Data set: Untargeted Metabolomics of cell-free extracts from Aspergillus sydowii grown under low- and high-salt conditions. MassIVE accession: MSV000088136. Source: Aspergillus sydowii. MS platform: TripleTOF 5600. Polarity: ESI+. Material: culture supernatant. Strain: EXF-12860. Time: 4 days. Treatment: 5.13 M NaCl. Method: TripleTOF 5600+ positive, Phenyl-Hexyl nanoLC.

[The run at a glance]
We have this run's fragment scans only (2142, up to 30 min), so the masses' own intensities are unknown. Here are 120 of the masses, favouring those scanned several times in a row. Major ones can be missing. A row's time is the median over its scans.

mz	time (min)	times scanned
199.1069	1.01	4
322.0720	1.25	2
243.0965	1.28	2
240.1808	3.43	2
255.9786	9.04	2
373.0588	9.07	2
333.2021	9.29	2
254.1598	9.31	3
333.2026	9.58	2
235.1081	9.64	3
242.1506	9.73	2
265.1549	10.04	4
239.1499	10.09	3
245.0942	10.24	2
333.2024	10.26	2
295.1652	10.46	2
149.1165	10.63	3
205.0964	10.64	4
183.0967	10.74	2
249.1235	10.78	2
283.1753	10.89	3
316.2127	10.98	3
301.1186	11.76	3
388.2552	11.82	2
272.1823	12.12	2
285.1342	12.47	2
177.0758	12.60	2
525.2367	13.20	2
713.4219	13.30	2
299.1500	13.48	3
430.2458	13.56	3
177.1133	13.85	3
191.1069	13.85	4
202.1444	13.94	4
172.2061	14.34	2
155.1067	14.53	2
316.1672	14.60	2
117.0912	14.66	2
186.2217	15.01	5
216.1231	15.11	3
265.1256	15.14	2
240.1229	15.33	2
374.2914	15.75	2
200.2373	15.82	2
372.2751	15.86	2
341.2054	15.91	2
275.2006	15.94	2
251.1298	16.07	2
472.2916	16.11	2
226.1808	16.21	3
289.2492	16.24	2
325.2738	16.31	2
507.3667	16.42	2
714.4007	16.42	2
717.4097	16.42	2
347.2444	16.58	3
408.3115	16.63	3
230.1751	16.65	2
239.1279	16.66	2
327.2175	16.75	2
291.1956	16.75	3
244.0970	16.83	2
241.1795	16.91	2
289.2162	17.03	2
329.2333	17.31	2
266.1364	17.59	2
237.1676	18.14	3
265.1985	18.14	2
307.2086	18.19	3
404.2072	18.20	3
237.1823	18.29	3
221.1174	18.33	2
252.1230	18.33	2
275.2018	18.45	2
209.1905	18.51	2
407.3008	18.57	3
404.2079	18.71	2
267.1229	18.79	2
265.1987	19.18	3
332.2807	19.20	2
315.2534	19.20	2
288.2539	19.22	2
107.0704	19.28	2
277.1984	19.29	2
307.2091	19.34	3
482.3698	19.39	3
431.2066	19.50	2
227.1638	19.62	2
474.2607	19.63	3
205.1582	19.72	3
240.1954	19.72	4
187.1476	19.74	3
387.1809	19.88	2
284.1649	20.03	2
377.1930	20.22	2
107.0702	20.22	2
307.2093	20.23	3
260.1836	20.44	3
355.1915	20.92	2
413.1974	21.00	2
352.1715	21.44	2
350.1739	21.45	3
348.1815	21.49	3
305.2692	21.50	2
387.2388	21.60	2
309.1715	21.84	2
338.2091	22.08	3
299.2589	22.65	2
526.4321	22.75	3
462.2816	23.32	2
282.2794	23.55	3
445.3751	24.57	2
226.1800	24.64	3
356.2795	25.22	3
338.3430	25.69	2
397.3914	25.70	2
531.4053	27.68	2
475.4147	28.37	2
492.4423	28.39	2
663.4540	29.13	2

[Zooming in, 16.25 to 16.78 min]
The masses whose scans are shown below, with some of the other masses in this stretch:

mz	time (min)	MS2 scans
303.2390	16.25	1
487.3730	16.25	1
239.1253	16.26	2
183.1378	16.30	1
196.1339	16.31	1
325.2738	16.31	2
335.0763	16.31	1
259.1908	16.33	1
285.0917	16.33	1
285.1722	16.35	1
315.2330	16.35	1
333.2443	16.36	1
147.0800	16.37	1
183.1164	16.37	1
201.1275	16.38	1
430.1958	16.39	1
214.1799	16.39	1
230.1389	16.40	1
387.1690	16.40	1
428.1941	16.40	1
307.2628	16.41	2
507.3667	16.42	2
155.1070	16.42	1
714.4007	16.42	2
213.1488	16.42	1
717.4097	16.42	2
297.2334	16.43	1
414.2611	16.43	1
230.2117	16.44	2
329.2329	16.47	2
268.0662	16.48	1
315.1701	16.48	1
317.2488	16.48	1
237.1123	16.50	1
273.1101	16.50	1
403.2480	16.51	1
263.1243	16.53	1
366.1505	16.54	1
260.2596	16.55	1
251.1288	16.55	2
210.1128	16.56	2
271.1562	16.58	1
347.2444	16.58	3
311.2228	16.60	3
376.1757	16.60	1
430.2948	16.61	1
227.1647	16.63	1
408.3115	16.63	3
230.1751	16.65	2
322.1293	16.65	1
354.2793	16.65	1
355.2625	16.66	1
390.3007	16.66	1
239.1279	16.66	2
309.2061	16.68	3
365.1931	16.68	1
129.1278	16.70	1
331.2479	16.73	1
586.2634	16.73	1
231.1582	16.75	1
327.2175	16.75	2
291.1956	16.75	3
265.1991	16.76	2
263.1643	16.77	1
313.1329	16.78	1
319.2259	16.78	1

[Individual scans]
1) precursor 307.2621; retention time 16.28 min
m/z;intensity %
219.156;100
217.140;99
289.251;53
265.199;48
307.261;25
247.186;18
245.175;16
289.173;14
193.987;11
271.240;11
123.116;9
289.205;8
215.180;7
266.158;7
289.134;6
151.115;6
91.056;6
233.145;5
Ion C20H35O2+, likely [M+H]+ of C20H34O2; structure open.

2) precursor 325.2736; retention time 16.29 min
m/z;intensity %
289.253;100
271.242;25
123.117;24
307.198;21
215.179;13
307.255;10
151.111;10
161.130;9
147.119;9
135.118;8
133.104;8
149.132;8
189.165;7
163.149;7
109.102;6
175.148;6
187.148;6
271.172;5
Ion C20H37O3+, likely [M+H]+ of C20H36O3; structure open.
Peak assignments: 289.253: C20H33O+; 271.242: C20H31+; 175.148: C13H19+; 163.149: C12H19+; 151.111: C10H15O+; 149.132: C11H17+; 135.118: C10H15+; 123.117: C9H15+; 109.102: C8H13+

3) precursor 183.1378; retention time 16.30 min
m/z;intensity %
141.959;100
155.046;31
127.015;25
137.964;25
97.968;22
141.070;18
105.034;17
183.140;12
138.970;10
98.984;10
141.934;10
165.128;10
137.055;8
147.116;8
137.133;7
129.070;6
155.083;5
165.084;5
Ion formula probably C11H19O2+. This scan alone may not settle the call. Much of the strong signal is not assigned to this ion.

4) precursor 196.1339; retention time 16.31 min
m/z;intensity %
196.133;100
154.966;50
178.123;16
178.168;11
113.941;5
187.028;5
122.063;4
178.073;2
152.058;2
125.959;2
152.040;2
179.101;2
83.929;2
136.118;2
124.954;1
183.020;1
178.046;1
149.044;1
Ion formula probably C11H18NO2+.

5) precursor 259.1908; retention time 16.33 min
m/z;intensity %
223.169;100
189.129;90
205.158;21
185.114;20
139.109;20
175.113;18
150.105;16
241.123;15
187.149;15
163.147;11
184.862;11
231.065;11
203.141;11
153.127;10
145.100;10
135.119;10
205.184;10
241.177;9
Ion formula probably C14H27O4+. This ion alone may not settle the call.

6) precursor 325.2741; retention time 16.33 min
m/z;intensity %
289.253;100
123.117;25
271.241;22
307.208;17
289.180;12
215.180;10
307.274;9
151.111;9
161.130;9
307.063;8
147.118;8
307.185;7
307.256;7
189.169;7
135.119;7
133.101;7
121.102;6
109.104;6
Ion formula probably C20H37O3+. This scan alone may not settle the call.
Peak assignments: 289.253: C20H33O+; 147.118: C11H15+; 133.101: C10H13+; 123.117: C9H15+; 121.102: C9H13+

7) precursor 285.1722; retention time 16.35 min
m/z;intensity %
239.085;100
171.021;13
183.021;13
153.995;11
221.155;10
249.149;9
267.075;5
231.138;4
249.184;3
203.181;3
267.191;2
Ion formula probably C15H25O5+. The call may need more than this one scan. Much of the strong signal is not assigned to this ion.

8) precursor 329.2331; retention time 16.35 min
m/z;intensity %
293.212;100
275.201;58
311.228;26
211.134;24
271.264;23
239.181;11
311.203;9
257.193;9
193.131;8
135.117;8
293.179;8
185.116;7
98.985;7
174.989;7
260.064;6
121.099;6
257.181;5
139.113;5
Ion C18H33O5+, likely [M+H]+ of C18H32O5; structure open.
Ranked candidates: 14% Phloionic acid, O=C(O)CCCCCCCC(O)C(O)CCCCCCCC(=O)O as [M+H-H2O]+; 4% O=C(O)CCCCCCC1C(O)CCC1C=CC(O)CCCO as [M+H]+; 4% O=C(O)CCCCCCCC1OC1CCCCCCCC(=O)O as [M+H]+; 78% other
Peak assignments: 293.212: C18H29O3+; 275.201: C18H27O2+; 239.181: C18H23+; 211.134: C12H19O3+; 135.117: C10H15+

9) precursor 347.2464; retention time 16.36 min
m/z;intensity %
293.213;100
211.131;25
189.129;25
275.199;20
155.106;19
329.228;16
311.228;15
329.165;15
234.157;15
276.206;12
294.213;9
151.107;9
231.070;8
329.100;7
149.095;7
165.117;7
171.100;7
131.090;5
Ion formula probably C18H35O6+. This ion alone may not settle the call.

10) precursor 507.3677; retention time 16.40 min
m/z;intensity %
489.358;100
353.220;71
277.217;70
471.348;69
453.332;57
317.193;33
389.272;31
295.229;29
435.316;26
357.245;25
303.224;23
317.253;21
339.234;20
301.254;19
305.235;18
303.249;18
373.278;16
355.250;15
Ion formula probably C30H51O6+.

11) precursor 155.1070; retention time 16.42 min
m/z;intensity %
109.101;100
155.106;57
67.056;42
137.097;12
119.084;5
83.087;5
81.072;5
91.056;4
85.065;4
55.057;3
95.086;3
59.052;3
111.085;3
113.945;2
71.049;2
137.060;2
The ion is C9H15O2+.
Peak assignments: 155.106: precursor; 137.097: C9H13O+; 109.101: C8H13+; 85.065: C5H9O+; 83.087: C6H11+

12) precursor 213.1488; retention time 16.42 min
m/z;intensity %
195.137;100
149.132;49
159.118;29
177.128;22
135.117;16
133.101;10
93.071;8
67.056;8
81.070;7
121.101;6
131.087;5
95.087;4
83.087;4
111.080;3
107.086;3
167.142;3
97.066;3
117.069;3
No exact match. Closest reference: Loliolide, CC1(C)CC(O)CC2(C)OC(=O)C=C12 ([M+H]+ 197.1172), shifted by +16.0313 (+CH4). (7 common, 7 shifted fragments) So [M+H]+ of C12H20O3. The formula is firmer than the structure.
Peak assignments: 195.137: C12H19O2+; 177.128: C12H17O+; 159.118: C12H15+; 149.132: C11H17+; 135.117: C10H15+; 133.101: C10H13+; 131.087: C10H11+; 121.101: C9H13+; 111.080: C7H11O+; 107.086: C8H11+; 93.071: C7H9+; 81.070: C6H9+

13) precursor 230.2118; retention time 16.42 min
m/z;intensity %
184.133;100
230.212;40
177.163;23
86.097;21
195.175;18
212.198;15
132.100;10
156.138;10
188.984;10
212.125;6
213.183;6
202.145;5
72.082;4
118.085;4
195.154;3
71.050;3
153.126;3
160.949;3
Ion C13H28NO2+, likely [M+H]+ of C13H27NO2; structure open.

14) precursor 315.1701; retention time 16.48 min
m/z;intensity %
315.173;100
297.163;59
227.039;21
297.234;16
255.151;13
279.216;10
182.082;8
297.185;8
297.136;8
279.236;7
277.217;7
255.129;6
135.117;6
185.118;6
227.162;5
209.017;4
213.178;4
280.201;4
Ion formula probably C18H23N2O3+.

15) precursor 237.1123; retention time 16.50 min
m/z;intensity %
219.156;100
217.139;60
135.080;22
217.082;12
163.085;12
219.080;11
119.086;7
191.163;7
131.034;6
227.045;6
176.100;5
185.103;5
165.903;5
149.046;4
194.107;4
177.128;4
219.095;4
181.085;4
Ion formula probably C13H17O4+. The call may need more than this one scan.

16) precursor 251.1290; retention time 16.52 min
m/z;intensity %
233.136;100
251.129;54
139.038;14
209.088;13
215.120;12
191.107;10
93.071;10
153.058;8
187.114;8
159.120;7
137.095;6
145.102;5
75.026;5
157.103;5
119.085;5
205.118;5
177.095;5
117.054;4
Ion formula probably C14H19O4+. This scan alone may not settle the call. Much of the strong signal is not assigned to this ion.

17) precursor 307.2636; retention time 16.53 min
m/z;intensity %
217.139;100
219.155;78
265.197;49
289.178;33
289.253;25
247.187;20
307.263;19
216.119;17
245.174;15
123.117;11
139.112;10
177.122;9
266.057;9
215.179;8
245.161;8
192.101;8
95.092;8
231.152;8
Ion formula probably C20H35O2+. This scan alone may not settle the call. Much of the strong signal is not assigned to this ion.

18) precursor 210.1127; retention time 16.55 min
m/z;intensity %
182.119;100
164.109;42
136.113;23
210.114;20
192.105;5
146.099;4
Ion C11H16NO3+, likely [M+H]+ of C11H15NO3; structure open.
Peak assignments: 210.114: precursor; 182.119: C10H16NO2+; 136.113: C9H14N+

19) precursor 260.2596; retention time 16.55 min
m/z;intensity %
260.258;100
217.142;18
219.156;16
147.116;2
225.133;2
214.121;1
Ion formula probably C15H34NO2+.

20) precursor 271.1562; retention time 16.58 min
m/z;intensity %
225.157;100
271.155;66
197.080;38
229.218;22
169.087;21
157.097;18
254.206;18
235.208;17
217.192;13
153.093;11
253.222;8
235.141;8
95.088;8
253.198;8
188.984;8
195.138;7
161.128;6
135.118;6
The ion is C14H23O5+. This scan alone may not settle the call.

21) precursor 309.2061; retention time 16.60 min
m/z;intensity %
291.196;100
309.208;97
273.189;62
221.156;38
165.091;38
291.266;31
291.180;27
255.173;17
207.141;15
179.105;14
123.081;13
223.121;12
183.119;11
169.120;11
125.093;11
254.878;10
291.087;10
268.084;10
The ion is C18H29O4+.

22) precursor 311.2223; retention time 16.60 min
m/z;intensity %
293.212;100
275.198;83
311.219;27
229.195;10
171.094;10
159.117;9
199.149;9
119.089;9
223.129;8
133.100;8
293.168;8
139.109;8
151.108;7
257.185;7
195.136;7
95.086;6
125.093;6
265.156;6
Ion C18H31O4+, likely [M+H]+ of C18H30O4; structure open.
Peak assignments: 311.219: precursor; 293.212: C18H29O3+; 229.195: C17H25+; 199.149: C15H19+; 159.117: C12H15+; 133.100: C10H13+; 95.086: C7H11+

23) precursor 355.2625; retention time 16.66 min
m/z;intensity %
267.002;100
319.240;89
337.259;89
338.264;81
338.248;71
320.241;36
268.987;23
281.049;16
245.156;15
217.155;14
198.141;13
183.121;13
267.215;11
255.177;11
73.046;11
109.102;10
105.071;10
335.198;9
Ion formula probably C24H35O2+. May be an in-source fragment.

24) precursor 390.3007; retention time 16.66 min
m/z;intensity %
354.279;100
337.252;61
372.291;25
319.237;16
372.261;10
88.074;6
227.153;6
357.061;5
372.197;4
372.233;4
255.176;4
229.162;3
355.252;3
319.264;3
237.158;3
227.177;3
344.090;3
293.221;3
The ion is C24H40NO3+. Likely class: Steroids and steroid derivatives.
Peak assignments: 372.291: C24H38NO2+; 354.279: C24H36NO+; 337.252: C24H33O+

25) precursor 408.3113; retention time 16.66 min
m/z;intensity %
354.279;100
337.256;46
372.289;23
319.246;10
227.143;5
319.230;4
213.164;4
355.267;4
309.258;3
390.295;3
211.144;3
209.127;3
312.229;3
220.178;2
Tentatively CC(CCC(N)=O)C1CCC2C3C(O)CC4CC(O)CCC4(C)C3CC(O)C12C (C24H41NO4, [M+H]+). Likely class: Steroids and steroid derivatives.
Ranked candidates for C24H41NO4 [M+H]+: 55% CC(CCC(N)=O)C1CCC2C3C(O)CC4CC(O)CCC4(C)C3CC(O)C12C; 6% CC(CCC(=O)O)C1CCC2C3C(O)CC4CC(N)CCC4(C)C3CC(O)C12C; 39% other
Peak assignments: 372.289: C24H38NO2+; 354.279: C24H36NO+; 337.256: C24H33O+

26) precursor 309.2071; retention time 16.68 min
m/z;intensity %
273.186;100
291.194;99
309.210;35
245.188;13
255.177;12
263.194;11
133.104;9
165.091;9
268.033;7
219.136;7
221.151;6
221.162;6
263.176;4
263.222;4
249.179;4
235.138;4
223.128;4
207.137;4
The ion is C18H29O4+. This scan alone may not settle the call.
Peak assignments: 309.210: precursor; 291.194: C18H27O3+; 273.186: C18H25O2+; 255.177: C18H23O+; 165.091: C10H13O2+

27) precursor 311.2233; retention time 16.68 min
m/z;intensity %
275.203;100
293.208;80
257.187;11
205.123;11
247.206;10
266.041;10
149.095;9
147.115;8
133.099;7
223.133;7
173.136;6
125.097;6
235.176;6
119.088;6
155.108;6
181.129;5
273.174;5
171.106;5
Ion C18H31O4+, likely [M+H]+ of C18H30O4; structure open. This scan alone may not settle the call.
Peak assignments: 275.203: C18H27O2+; 247.206: C17H27O+; 223.133: C13H19O3+; 125.097: C8H13O+

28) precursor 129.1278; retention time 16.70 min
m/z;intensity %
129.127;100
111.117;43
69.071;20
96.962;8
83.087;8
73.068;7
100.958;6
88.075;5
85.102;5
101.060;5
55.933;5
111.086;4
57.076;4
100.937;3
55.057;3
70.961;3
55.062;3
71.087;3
Ion formula probably C8H17O+. May be an in-source fragment.

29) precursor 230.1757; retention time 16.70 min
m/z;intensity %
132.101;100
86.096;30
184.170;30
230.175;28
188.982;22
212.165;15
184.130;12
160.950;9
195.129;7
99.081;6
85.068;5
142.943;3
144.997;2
Ion C12H24NO3+, likely [M+H]+ of C12H23NO3; structure open. Likely class: Carboxylic acids and derivatives.
Peak assignments: 230.175: precursor; 212.165: C12H22NO2+; 184.170: C11H22NO+; 132.101: C6H14NO2+; 99.081: C6H11O+; 86.096: C5H12N+

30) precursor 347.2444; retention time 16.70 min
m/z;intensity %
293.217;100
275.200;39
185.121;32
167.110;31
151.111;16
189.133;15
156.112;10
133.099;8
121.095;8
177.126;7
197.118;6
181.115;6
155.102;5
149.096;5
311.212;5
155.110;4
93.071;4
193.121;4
Ion C18H35O6+, likely [M+H]+ of C18H34O6; structure open.

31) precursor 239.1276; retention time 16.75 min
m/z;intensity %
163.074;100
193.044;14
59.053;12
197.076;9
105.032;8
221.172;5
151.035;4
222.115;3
Ion formula probably C13H19O4+. This scan alone may not settle the call.

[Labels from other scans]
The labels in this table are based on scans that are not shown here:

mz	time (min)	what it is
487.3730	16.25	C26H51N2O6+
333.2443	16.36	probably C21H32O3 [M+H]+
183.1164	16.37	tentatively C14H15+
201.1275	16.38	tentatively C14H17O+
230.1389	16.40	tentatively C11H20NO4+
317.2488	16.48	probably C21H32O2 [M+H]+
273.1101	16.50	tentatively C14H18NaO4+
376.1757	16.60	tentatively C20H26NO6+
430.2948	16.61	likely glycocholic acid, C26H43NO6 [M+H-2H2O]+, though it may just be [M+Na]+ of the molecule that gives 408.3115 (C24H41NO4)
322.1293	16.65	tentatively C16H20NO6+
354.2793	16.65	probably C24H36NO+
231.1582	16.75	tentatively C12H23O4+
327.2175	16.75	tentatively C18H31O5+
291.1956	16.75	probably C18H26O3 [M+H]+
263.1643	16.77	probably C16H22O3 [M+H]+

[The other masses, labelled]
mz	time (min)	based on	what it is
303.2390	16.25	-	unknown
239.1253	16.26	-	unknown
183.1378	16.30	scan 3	tentatively C11H19O2+ (the spectrum may be mixed)
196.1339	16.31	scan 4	tentatively C11H18NO2+
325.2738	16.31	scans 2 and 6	probably C20H36O3 [M+H]+
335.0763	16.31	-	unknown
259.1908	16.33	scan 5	tentatively C14H27O4+
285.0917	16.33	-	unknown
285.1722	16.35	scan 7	tentatively C15H25O5+ (the spectrum may be mixed)
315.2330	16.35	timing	probably [M+H-H2O]+ of the molecule that gives 333.2443 (C21H32O3)
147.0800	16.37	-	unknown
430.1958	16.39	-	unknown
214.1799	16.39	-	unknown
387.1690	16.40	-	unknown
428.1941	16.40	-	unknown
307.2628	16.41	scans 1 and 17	probably C20H34O2 [M+H]+
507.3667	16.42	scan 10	tentatively C30H51O6+
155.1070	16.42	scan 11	C9H15O2+
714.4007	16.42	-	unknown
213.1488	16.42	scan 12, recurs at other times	probably C12H20O3 [M+H]+ (perhaps background, or a peak's tail)
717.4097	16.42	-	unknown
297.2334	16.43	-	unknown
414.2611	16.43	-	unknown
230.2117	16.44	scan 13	probably C13H27NO2 [M+H]+
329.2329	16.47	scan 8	probably C18H32O5 [M+H]+
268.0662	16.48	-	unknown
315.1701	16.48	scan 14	tentatively C18H23N2O3+
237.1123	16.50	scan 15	tentatively C13H17O4+
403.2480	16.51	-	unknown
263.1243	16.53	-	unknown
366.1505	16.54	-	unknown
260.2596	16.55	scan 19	tentatively C15H34NO2+
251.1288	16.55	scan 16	tentatively C14H19O4+ (the spectrum may be mixed)
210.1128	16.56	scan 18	probably C11H15NO3 [M+H]+
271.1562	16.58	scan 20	probably C14H23O5+
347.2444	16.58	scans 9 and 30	probably C18H34O6 [M+H]+
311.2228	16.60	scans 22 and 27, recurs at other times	probably C18H30O4 [M+H]+ (perhaps background, or a peak's tail)
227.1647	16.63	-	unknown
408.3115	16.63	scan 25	tentatively CC(CCC(N)=O)C1CCC2C3C(O)CC4CC(O)CCC4(C)C3CC(O)C12C, C24H41NO4 [M+H]+
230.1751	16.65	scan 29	probably C12H23NO3 [M+H]+
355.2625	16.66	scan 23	tentatively C24H35O2+
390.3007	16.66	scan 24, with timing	probably [M+H-H2O]+ of the molecule that gives 408.3115 (C24H41NO4)
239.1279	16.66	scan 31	tentatively C13H19O4+
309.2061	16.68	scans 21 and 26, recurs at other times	probably C18H29O4+ (perhaps background, or a peak's tail)
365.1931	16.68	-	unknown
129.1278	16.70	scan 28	tentatively C8H17O+
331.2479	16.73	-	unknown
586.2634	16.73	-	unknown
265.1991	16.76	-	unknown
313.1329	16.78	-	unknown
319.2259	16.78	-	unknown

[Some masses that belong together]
- At 16.36 min, 2 masses probably come from one molecule, C21H32O3: 333.2443 [M+H]+ and 315.2330 [M+H-H2O]+.
- At 16.63 min, 2 masses probably come from one molecule, tentatively CC(CCC(N)=O)C1CCC2C3C(O)CC4CC(O)CCC4(C)C3CC(O)C12C (C24H41NO4): 408.3115 [M+H]+ and 390.3007 [M+H-H2O]+.